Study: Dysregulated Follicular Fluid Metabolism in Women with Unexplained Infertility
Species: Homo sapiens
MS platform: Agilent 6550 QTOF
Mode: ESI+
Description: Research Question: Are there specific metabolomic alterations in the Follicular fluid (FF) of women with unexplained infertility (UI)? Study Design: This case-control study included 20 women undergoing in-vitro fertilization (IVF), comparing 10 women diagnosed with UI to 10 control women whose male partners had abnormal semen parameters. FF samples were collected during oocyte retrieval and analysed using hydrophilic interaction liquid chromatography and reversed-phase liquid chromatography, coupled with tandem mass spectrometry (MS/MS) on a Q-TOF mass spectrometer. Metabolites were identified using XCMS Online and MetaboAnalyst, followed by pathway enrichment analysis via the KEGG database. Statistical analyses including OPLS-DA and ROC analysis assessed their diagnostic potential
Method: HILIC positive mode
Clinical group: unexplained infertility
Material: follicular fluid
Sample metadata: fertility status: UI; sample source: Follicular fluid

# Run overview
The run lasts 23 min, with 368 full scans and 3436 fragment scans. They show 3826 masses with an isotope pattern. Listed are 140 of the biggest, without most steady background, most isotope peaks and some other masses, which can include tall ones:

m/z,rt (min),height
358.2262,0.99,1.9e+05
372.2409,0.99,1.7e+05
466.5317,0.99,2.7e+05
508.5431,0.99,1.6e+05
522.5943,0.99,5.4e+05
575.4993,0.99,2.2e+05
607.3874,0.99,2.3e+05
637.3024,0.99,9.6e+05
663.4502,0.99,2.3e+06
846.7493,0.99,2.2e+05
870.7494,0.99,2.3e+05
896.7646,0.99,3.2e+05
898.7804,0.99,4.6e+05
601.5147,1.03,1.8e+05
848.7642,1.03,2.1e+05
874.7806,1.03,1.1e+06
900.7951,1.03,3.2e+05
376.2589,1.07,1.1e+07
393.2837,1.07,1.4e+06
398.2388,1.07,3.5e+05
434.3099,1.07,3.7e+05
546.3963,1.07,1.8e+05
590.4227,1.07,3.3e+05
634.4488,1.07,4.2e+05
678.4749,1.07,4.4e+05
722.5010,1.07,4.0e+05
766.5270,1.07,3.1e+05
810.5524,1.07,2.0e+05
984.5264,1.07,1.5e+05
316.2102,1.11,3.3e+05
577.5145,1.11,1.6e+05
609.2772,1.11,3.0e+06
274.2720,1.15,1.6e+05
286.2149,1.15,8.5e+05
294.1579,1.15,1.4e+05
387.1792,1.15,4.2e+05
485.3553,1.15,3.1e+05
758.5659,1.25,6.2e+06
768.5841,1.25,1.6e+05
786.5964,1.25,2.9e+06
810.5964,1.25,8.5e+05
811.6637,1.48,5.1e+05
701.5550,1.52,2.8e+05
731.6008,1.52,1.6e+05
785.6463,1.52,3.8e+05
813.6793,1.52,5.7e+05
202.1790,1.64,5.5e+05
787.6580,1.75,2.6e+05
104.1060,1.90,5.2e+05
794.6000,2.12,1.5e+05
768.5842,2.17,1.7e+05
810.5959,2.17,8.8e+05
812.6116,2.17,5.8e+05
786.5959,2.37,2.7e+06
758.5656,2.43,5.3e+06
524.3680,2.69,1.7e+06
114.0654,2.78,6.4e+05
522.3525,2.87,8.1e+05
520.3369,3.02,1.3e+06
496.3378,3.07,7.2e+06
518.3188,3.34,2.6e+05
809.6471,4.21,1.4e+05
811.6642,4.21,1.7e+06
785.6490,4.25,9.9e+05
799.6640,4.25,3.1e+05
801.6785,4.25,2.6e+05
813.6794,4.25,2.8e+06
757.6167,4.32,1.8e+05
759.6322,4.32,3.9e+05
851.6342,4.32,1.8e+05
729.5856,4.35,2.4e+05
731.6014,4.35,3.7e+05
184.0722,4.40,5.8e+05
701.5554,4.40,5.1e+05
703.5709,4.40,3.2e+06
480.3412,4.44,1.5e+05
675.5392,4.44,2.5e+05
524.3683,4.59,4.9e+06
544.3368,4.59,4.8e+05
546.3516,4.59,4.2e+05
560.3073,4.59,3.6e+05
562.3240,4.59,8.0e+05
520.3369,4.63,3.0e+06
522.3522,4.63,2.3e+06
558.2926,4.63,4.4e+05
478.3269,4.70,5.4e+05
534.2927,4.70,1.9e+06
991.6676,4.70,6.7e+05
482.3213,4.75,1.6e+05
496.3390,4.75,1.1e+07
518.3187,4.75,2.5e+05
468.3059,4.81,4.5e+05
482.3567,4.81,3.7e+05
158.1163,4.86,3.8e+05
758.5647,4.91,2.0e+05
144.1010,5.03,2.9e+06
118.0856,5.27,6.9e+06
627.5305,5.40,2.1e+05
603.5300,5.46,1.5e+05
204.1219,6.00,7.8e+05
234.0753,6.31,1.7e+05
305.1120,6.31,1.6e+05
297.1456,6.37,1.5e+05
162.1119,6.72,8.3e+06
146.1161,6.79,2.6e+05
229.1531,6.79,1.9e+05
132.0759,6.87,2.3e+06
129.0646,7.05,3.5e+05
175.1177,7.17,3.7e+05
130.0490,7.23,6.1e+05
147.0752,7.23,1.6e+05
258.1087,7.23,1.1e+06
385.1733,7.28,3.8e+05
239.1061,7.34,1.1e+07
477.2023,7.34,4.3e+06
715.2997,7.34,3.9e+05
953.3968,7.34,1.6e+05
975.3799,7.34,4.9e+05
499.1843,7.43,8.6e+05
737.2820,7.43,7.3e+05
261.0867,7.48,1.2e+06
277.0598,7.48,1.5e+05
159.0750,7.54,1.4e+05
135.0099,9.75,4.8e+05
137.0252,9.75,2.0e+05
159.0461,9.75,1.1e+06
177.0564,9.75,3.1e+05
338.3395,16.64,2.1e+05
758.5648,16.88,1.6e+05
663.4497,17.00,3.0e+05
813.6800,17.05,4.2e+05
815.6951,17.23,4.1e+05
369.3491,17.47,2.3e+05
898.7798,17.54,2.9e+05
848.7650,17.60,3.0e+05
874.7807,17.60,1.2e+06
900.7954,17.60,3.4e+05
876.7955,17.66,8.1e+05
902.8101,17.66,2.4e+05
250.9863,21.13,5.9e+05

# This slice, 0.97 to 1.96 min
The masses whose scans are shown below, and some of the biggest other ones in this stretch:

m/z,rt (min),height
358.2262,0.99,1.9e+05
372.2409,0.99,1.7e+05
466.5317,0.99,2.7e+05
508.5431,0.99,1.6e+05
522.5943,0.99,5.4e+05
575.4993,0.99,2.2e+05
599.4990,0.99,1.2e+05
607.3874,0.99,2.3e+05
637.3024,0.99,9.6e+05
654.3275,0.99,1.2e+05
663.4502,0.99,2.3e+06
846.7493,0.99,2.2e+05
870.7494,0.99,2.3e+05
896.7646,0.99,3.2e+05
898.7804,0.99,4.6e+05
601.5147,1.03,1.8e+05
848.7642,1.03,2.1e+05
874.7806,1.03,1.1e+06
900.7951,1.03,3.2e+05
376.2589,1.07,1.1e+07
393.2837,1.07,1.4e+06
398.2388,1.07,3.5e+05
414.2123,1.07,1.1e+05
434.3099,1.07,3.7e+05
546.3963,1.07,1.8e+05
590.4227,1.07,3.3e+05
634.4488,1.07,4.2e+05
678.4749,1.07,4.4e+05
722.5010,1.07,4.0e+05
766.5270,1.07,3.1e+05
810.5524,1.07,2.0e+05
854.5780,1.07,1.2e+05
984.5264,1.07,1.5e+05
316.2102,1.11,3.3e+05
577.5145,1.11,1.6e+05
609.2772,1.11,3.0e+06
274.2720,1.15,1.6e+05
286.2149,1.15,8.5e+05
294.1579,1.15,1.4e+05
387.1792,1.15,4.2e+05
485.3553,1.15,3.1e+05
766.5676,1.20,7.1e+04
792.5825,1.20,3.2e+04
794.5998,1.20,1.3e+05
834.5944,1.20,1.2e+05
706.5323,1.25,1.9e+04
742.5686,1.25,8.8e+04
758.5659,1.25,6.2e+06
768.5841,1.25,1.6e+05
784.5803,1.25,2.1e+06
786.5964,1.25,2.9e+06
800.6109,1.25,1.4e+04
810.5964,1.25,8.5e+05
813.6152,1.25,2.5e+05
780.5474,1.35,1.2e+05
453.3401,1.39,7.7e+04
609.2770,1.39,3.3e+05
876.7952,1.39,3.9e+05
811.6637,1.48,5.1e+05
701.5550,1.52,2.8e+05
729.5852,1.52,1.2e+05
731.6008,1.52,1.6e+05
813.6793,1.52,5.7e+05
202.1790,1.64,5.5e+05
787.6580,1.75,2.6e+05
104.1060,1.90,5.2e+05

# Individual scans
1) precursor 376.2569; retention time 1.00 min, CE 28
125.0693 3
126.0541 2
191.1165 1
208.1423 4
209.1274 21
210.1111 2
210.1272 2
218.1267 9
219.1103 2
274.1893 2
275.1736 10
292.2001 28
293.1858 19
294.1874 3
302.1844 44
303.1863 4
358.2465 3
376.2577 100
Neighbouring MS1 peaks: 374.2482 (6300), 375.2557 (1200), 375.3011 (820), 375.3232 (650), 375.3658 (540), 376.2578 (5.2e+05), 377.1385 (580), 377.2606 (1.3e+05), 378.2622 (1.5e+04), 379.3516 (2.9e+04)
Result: [M+H]+ of C21H33N3O3; a weak lead is CC(C)(C)C(=O)Nc1cc(NC(=O)C(C)(C)C)cc(NC(=O)C(C)(C)C)c1 or something close to it. Confidence 0.52.
Ranked candidates for C21H33N3O3 [M+H]+:
- CC(C)(C)C(=O)Nc1cc(NC(=O)C(C)(C)C)cc(NC(=O)C(C)(C)C)c1: 0.41
- something else: 0.59
Annotated peaks:
- 125.0693: C6H9N2O+
- 126.0541: C6H8NO2+
- 208.1423: C11H18N3O+
- 209.1274: C11H17N2O2+
- 210.1111: C11H16NO3+
- 218.1267: C12H16N3O+
- 219.1103: C12H15N2O2+
- 274.1893: C16H24N3O+
- 275.1736: C16H23N2O2+
- 293.1858: C19H23N3+•
- 358.2465: C21H32N3O2+ (loss of H2O)
- 376.2577: precursor

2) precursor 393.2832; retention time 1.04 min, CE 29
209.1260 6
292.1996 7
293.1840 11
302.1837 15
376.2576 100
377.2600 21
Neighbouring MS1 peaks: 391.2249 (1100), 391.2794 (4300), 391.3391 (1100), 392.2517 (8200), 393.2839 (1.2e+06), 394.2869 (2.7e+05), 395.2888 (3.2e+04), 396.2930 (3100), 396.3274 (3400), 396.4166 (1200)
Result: Composition C21H37N4O3+; not identified further.

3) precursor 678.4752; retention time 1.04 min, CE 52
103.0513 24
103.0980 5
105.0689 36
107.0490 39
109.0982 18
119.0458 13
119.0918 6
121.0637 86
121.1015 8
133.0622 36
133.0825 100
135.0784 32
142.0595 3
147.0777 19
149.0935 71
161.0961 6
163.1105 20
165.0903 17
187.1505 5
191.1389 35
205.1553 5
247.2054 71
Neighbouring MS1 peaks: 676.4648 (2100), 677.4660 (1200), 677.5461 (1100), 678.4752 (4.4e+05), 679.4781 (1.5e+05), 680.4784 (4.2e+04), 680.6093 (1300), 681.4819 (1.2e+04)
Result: Small ions: 163.1105 C11H15O+, 121.0637 C8H9O+, 105.0689 C8H9+.

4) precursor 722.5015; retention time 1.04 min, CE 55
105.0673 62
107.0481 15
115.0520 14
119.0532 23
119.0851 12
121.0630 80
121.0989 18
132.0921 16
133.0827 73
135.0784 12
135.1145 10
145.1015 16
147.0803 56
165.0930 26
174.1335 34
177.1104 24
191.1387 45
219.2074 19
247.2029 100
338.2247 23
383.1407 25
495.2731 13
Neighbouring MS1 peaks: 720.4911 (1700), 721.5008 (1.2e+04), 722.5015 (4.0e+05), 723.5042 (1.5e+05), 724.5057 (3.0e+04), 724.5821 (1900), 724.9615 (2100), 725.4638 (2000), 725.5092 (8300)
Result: Small ions: 174.1335 C6H16N5O+, 107.0481 C7H7O+.

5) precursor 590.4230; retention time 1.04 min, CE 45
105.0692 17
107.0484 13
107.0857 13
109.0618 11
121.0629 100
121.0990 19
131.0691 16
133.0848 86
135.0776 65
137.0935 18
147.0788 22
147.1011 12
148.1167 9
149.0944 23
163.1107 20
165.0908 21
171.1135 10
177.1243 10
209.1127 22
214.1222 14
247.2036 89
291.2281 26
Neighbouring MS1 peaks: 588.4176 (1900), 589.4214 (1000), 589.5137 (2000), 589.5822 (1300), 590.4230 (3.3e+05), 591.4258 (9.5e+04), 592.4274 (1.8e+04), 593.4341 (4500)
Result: Best ion formula, uncertain: C31H60NO9+. Confidence 0.58.
Ranked candidates for C31H56O9 [M+NH4]+:
- CCCCCCCCCc1ccc(OCCOCCOCCOCCOCCOCCOCCOCCO)cc1: 0.29
- something else: 0.71
Annotated peaks:
- 105.0692: C8H9+
- 107.0484: C7H7O+
- 121.0629: C8H9O+
- 121.0990: C9H13+
- 131.0691: C6H11O3+
- 147.0788: C10H11O+
- 147.1011: C7H15O3+
- 149.0944: C10H13O+
- 163.1107: C11H15O+
- 247.2036: C17H27O+
- 291.2281: C19H31O2+

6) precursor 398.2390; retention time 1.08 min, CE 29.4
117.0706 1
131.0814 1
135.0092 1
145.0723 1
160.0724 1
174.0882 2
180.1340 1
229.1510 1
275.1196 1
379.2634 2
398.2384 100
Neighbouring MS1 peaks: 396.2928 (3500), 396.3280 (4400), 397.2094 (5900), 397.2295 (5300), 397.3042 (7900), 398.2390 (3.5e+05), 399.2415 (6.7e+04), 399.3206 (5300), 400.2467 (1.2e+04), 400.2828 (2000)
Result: Elutes with scan 2, and together they fit one molecule, C21H33N3O3, as [M+NH4]+ there and [M+Na]+ here. Tentatively CC(C)(C)C(=O)Nc1cc(NC(=O)C(C)(C)C)cc(NC(=O)C(C)(C)C)c1 (C21H33N3O3, [M+Na]+). This ion alone may not settle the call. Confidence 0.61.
Annotated peaks:
- 145.0723: C7H10N2Na+
- 160.0724: C8H11NNaO+
- 174.0882: C9H13NNaO+
- 180.1340: C9H19NNaO+
- 229.1510: C9H22N2NaO3+
- 398.2384: precursor

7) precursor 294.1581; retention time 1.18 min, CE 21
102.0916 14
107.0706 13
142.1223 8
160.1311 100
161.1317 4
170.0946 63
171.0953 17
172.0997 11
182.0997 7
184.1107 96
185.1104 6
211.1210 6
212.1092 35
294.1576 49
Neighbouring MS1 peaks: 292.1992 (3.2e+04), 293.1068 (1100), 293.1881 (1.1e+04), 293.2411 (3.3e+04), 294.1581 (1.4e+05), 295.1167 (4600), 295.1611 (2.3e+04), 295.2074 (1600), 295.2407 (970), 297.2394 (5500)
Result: Composition C18H20N3O+; not identified further.

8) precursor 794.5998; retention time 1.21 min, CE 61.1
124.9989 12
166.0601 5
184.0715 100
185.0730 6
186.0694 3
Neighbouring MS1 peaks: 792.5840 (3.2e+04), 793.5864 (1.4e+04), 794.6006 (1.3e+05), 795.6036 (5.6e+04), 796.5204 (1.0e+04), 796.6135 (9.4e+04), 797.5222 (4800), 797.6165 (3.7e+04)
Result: Lipid: PC O-38:5 (C46H84NO7P, [M+H]+).
Annotated peaks:
- 124.9989: C2H6O4P+
- 184.0715: C5H15NO4P+

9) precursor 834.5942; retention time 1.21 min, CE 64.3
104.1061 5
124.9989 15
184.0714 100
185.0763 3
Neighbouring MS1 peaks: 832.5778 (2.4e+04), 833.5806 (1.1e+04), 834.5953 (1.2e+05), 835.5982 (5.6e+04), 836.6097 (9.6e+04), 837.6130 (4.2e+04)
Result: [M+H]+ of PC 40:6, C48H84NO8P. Confidence 0.97.
Annotated peaks:
- 104.1061: C5H14NO+
- 124.9989: C2H6O4P+
- 184.0714: C5H15NO4P+

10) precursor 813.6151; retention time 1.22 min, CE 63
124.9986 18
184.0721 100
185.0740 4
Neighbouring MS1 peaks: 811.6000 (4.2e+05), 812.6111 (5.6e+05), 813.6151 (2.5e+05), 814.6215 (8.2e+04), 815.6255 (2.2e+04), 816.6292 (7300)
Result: [M+H]+ of PC 38:3, C46H86NO8P. The selected precursor is its M+1 isotope peak. Confidence 0.92.

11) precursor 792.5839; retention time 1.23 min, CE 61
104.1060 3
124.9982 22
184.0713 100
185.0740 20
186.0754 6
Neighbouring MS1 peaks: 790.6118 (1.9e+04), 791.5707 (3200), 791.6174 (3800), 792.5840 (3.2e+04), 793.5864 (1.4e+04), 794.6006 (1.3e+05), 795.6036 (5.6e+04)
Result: C46H83NO7P+; most likely C46H82NO7P as [M+H]+. No structure assigned. Confidence 0.87. Likely class: Glycerophospholipids.
Annotated peaks:
- 124.9982: C2H6O4P+
- 184.0713: C5H15NO4P+

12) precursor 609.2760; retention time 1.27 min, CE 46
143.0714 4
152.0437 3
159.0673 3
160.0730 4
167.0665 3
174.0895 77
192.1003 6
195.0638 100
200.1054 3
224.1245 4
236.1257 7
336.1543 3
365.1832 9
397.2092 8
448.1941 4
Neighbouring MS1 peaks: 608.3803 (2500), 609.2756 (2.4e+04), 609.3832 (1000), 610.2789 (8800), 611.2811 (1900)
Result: C33H40N2O9, seen as [M+H]+. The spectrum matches Reserpine, COC(=O)C1C2CC3c4[nH]c5cc(OC)ccc5c4CCN3CC2CC(OC(=O)c2cc(OC)c(OC)c(OC)c2)C1OC (MSI level 2).
Annotated peaks:
- 174.0895: C11H12NO+
- 192.1003: C11H14NO2+
- 195.0638: C10H11O4+ (piece *C(=O)c1cc(OC)c(OC)c(OC)c1)
- 200.1054: C13H14NO+
- 236.1257: C13H18NO3+
- 365.1832: C22H25N2O3+
- 397.2092: C23H29N2O4+

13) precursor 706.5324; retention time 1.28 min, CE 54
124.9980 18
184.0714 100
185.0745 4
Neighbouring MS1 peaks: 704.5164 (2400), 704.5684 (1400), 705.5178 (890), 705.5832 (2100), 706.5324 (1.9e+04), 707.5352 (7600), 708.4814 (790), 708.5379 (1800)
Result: Fragments are those of a phosphatidylcholine. Mass fits PC 30:0, C38H76NO8P, as [M+H]+.
Annotated peaks:
- 124.9980: C2H6O4P+
- 184.0714: C5H15NO4P+

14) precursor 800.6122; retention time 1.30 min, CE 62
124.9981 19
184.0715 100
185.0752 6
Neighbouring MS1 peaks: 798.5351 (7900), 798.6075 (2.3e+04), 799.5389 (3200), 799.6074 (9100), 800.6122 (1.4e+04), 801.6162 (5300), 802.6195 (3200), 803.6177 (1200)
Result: Composition C45H87NO8P+; not identified further. Confidence 1.00. Likely class: Glycerophospholipids.
Annotated peaks:
- 124.9981: C2H6O4P+
- 184.0715: C5H15NO4P+

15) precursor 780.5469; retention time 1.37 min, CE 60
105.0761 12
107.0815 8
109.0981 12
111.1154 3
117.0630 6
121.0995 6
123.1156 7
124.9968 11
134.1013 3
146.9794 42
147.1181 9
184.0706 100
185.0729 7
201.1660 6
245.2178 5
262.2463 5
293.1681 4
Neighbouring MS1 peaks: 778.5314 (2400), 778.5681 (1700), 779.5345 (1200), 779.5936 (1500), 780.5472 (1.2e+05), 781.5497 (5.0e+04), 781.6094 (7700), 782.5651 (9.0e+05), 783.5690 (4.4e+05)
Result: Composition C42H80NNaO8P+; not identified further. Confidence 0.98. Likely class: Glycerophospholipids. This ion alone may not settle the call.
Annotated peaks:
- 121.0995: C9H13+
- 123.1156: C9H15+
- 146.9794: C2H5NaO4P+

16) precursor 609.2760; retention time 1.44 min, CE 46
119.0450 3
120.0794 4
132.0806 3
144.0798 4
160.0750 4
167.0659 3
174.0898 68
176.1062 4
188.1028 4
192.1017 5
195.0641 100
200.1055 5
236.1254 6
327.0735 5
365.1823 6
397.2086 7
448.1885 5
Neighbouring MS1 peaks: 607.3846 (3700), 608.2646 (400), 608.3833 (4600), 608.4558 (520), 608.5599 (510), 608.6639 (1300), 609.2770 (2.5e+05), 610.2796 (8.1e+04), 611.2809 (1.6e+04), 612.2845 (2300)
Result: Reserpine, COC(=O)C1C2CC3c4[nH]c5cc(OC)ccc5c4CCN3CC2CC(OC(=O)c2cc(OC)c(OC)c(OC)c2)C1OC or a close isomer (C33H40N2O9, [M+H]+). Confidence 0.97. Likely class: Corynanthean-type alkaloids.
Ranked candidates for C33H40N2O9 [M+H]+:
- Reserpine, COC(=O)C1C2CC3c4[nH]c5cc(OC)ccc5c4CCN3CC2CC(OC(=O)c2cc(OC)c(OC)c(OC)c2)C1OC: 0.45
- Methoserpidine, COC(=O)C1C2CC3c4[nH]c5ccc(OC)cc5c4CCN3CC2CC(OC(=O)c2cc(OC)c(OC)c(OC)c2)C1OC: 0.09
- something else: 0.46
Annotated peaks:
- 144.0798: C10H10N+
- 160.0750: C10H10NO+
- 174.0898: C11H12NO+
- 195.0641: C10H11O4+
- 200.1055: C13H14NO+
- 236.1254: C13H18NO3+
- 327.0735: C20H11N2O3+
- 365.1823: C22H25N2O3+
- 397.2086: C23H29N2O4+

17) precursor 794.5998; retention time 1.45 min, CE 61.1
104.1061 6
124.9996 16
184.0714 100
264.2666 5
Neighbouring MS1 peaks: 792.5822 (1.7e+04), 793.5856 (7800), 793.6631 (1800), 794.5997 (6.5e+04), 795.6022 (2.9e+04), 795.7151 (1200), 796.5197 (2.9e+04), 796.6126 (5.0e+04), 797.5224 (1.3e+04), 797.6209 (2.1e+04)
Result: Lipid: PC O-38:5 (C46H84NO7P, [M+H]+).
Annotated peaks:
- 104.1061: C5H14NO+
- 124.9996: C2H6O4P+
- 184.0714: C5H15NO4P+
- 264.2666: C18H34N+

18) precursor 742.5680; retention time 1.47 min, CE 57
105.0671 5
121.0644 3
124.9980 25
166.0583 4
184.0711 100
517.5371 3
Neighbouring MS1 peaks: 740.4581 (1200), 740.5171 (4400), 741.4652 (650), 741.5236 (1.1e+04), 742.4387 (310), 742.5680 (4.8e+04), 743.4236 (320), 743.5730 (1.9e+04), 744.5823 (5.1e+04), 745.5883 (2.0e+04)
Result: [M+H]+ of PC O-34:3, C42H80NO7P (rule-based lipid annotation).
Annotated peaks:
- 124.9980: C2H6O4P+
- 184.0711: C5H15NO4P+

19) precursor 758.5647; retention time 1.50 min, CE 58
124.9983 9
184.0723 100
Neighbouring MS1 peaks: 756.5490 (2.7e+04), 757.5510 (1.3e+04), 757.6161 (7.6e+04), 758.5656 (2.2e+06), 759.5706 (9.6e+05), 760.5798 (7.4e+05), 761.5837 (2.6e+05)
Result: PC 34:2, C42H80NO8P, [M+H]+; phosphatidylcholine by its class-specific fragments. Sum composition; the individual chains are not resolved.
Annotated peaks:
- 124.9983: C2H6O4P+
- 184.0723: C5H15NO4P+

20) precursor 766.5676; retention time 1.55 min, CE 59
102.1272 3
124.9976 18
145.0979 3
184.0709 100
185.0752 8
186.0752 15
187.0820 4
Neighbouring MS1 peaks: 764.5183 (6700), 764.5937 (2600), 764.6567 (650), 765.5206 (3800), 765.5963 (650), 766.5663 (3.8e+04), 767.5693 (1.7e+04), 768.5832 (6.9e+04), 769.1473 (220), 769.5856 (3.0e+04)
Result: [M+H]+ of PC O-36:5, C44H80NO7P (rule-based lipid annotation).
Annotated peaks:
- 184.0709: C5H15NO4P+

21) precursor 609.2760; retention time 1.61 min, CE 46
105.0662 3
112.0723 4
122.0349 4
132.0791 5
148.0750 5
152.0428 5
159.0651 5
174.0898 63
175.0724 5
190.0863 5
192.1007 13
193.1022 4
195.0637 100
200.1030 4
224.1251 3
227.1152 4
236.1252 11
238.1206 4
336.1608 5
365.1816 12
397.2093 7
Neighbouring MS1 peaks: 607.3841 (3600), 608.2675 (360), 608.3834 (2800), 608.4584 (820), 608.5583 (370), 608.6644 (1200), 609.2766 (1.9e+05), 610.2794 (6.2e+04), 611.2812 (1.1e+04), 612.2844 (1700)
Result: Neutral formula C33H40N2O9 ([M+H]+); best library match Reserpine, SMILES COC(=O)C1C2CC3c4[nH]c5cc(OC)ccc5c4CCN3CC2CC(OC(=O)c2cc(OC)c(OC)c(OC)c2)C1OC.
Annotated peaks:
- 132.0791: C9H10N+
- 148.0750: C9H10NO+
- 174.0898: C11H12NO+
- 192.1007: C11H14NO2+
- 195.0637: C10H11O4+ (piece *C(=O)c1cc(OC)c(OC)c(OC)c1)
- 224.1251: C12H18NO3+
- 227.1152: C14H15N2O+
- 236.1252: C13H18NO3+
- 238.1206: C16H16NO+
- 365.1816: C22H25N2O3+
- 397.2093: C23H29N2O4+

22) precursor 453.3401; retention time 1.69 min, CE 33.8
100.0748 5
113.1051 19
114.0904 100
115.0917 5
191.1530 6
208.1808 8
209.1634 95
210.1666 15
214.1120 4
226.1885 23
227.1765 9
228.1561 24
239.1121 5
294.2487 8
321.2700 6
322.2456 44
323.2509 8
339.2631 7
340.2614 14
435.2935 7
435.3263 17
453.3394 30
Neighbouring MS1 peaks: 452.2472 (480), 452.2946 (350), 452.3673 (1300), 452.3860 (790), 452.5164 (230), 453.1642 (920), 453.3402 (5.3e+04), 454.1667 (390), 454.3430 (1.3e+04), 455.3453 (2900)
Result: Composition C24H45N4O4+; not identified further. Confidence 0.99. Likely class: Lactams.
Annotated peaks:
- 100.0748: C5H10NO+
- 114.0904: C6H12NO+
- 191.1530: C12H19N2+
- 209.1634: C12H21N2O+
- 226.1885: C12H24N3O+
- 227.1765: C17H23+
- 239.1121: C10H15N4O3+
- 322.2456: C18H32N3O2+
- 340.2614: C23H34NO+
- 453.3394: precursor

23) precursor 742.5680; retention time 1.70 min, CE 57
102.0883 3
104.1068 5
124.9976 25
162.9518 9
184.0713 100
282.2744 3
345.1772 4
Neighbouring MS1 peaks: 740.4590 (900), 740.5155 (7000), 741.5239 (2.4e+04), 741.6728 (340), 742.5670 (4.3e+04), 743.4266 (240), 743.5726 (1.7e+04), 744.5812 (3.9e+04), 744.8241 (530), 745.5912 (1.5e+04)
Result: ether phosphatidylcholine; PC O-34:3; C42H80NO7P; [M+H]+.
Annotated peaks:
- 104.1068: C5H14NO+
- 124.9976: C2H6O4P+
- 184.0713: C5H15NO4P+

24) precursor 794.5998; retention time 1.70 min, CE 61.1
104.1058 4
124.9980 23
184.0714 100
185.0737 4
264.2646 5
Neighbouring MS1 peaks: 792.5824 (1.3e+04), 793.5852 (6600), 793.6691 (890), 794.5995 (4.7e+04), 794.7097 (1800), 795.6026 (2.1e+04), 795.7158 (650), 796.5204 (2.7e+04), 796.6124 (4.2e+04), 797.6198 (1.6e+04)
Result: C46H85NO7P+; most likely C46H84NO7P as [M+H]+. No structure assigned. Confidence 0.93. Likely class: Glycerophospholipids.
Annotated peaks:
- 124.9980: C2H6O4P+
- 184.0714: C5H15NO4P+

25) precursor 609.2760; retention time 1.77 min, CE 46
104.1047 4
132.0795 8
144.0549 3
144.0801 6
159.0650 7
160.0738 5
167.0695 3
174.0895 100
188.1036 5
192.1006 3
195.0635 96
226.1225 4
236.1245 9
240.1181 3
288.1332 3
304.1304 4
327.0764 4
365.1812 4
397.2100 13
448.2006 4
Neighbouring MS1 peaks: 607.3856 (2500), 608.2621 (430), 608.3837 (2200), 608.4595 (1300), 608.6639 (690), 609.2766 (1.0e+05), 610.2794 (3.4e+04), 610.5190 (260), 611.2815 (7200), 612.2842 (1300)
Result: Formula C33H40N2O9, ion [M+H]+. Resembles Reserpine (COc1ccc2c3c([nH]c2c1)C1CC2C(CC(OC(=O)c4cc(OC)c(OC)c(OC)c4)C(OC)C2C(=O)OC)CN1CC3) but not peak for peak; possibly an isomer.
Annotated peaks:
- 132.0795: C9H10N+
- 144.0801: C10H10N+
- 160.0738: C10H10NO+
- 167.0695: C9H11O3+
- 174.0895: C11H12NO+
- 192.1006: C11H14NO2+
- 195.0635: C10H11O4+
- 304.1304: C20H18NO2+
- 365.1812: C22H25N2O3+

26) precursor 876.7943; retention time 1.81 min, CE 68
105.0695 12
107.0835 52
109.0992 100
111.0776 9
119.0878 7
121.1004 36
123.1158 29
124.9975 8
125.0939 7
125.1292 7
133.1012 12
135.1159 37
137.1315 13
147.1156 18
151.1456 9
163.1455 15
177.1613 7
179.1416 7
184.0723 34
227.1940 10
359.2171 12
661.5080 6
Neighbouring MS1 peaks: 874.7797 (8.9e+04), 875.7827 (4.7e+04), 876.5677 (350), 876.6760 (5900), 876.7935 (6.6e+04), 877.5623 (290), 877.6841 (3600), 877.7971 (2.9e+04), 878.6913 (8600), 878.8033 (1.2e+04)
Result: Small ions: 147.1156 C11H15+, 137.1315 C10H17+, 135.1159 C10H15+, 123.1158 C9H15+, 121.1004 C9H13+.

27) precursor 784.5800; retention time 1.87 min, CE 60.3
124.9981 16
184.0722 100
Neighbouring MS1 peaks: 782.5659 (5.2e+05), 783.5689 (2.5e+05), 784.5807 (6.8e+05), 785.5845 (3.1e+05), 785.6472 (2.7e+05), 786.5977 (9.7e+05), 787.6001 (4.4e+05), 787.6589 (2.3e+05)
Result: C44H83NO8P+; most likely C44H82NO8P as [M+H]+. No structure assigned. Confidence 0.94. Likely class: Glycerophospholipids.
Annotated peaks:
- 124.9981: C2H6O4P+
- 184.0722: C5H15NO4P+

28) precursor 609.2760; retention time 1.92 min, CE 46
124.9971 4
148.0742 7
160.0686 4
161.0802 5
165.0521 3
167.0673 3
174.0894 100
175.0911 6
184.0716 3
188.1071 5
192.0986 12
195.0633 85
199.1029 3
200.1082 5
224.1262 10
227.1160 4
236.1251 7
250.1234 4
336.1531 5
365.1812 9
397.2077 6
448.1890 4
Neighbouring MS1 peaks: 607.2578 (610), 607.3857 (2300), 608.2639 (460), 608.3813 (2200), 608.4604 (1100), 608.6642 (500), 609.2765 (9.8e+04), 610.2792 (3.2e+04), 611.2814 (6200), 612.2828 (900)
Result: C33H40N2O9, [M+H]+: Reserpine or an isomer (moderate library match). COC(=O)C1C2CC3c4[nH]c5cc(OC)ccc5c4CCN3CC2CC(OC(=O)c2cc(OC)c(OC)c(OC)c2)C1OC. Class: Alkaloids and derivatives > Yohimbine alkaloids.
Annotated peaks:
- 148.0742: C9H10NO+
- 161.0802: C7H13O4+
- 174.0894: C11H12NO+
- 195.0633: C10H11O4+
- 224.1262: C12H18NO3+
- 227.1160: C14H15N2O+
- 236.1251: C13H18NO3+
- 365.1812: C22H25N2O3+
- 397.2077: C23H29N2O4+

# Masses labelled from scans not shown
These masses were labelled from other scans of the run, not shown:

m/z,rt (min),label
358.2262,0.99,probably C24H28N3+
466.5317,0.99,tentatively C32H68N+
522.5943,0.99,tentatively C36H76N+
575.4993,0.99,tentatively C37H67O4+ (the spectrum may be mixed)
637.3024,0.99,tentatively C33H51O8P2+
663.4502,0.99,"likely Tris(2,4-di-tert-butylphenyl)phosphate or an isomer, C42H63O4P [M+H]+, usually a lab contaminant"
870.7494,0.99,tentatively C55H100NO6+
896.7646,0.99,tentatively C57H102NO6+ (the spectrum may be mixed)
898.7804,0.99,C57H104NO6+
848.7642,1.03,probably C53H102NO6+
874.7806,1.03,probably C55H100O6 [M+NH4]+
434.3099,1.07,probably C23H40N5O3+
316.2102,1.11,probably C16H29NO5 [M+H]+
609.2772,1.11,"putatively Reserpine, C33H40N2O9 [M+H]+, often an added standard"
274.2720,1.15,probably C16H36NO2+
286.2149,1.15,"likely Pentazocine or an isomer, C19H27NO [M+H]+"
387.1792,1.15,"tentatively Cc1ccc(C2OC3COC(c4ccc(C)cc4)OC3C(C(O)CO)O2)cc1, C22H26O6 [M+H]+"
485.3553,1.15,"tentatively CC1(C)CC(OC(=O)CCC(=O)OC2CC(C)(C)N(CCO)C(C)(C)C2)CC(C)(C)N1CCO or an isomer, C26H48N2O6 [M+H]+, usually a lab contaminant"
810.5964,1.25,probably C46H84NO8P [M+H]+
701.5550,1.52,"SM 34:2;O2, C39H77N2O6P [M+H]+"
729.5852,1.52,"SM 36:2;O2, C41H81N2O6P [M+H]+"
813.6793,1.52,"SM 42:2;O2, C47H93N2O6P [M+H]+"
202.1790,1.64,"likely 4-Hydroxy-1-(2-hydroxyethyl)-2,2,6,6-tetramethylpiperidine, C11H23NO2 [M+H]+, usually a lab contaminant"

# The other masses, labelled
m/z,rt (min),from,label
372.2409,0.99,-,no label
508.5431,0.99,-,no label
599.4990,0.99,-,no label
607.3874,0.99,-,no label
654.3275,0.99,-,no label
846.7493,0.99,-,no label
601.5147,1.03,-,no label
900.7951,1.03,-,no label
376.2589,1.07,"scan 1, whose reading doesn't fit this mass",no label
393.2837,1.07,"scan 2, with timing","probably [M+NH4]+ of the molecule that gives 398.2388 (C21H33N3O3), usually a lab contaminant"
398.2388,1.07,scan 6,"tentatively CC(C)(C)C(=O)Nc1cc(NC(=O)C(C)(C)C)cc(NC(=O)C(C)(C)C)c1, C21H33N3O3 [M+Na]+, usually a lab contaminant"
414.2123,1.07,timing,"probably [M+K]+ of the molecule that gives 398.2388 (C21H33N3O3), usually a lab contaminant"
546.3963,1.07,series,"likely a PEG-type polymer or detergent, in a series with steps of C2H4O"
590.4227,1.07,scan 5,"tentatively C31H60NO9+, in a PEG-type series, so probably a contaminant"
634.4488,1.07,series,"likely a PEG-type polymer or detergent, in a series with steps of C2H4O"
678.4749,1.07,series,"likely a PEG-type polymer or detergent, in a series with steps of C2H4O"
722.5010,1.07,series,"likely a PEG-type polymer or detergent, in a series with steps of C2H4O"
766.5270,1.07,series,"likely a PEG-type polymer or detergent, in a series with steps of C2H4O"
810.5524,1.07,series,"likely a PEG-type polymer or detergent, in a series with steps of C2H4O"
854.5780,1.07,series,"likely a PEG-type polymer or detergent, in a series with steps of C2H4O"
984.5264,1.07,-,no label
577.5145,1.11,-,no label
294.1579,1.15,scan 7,probably C18H20N3O+
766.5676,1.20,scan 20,"PC O-36:5, C44H80NO7P [M+H]+"
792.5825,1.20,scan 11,probably C46H82NO7P [M+H]+
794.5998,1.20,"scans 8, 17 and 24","PC O-38:5, C46H84NO7P [M+H]+"
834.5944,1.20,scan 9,"PC 40:6, C48H84NO8P [M+H]+"
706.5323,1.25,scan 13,"PC 30:0, C38H76NO8P [M+H]+"
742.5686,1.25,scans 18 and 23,"PC O-34:3, C42H80NO7P [M+H]+"
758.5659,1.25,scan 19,"PC 34:2, C42H80NO8P [M+H]+"
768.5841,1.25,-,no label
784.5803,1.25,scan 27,probably C44H82NO8P [M+H]+
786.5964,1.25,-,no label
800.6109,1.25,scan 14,C45H87NO8P+
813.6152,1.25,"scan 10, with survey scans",probably an isotope peak of 812.6112
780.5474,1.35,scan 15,probably C42H80NNaO8P+
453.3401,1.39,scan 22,C24H45N4O4+
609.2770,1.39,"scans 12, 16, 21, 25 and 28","putatively Reserpine, C33H40N2O9 [M+H]+, often an added standard"
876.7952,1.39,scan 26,no label
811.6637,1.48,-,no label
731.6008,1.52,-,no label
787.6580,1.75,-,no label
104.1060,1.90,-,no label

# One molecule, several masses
- At 1.07 min, 3 masses probably come from one molecule, tentatively CC(C)(C)C(=O)Nc1cc(NC(=O)C(C)(C)C)cc(NC(=O)C(C)(C)C)c1 (C21H33N3O3), usually a lab contaminant: 398.2388 [M+Na]+, 393.2837 [M+NH4]+ and 414.2123 [M+K]+.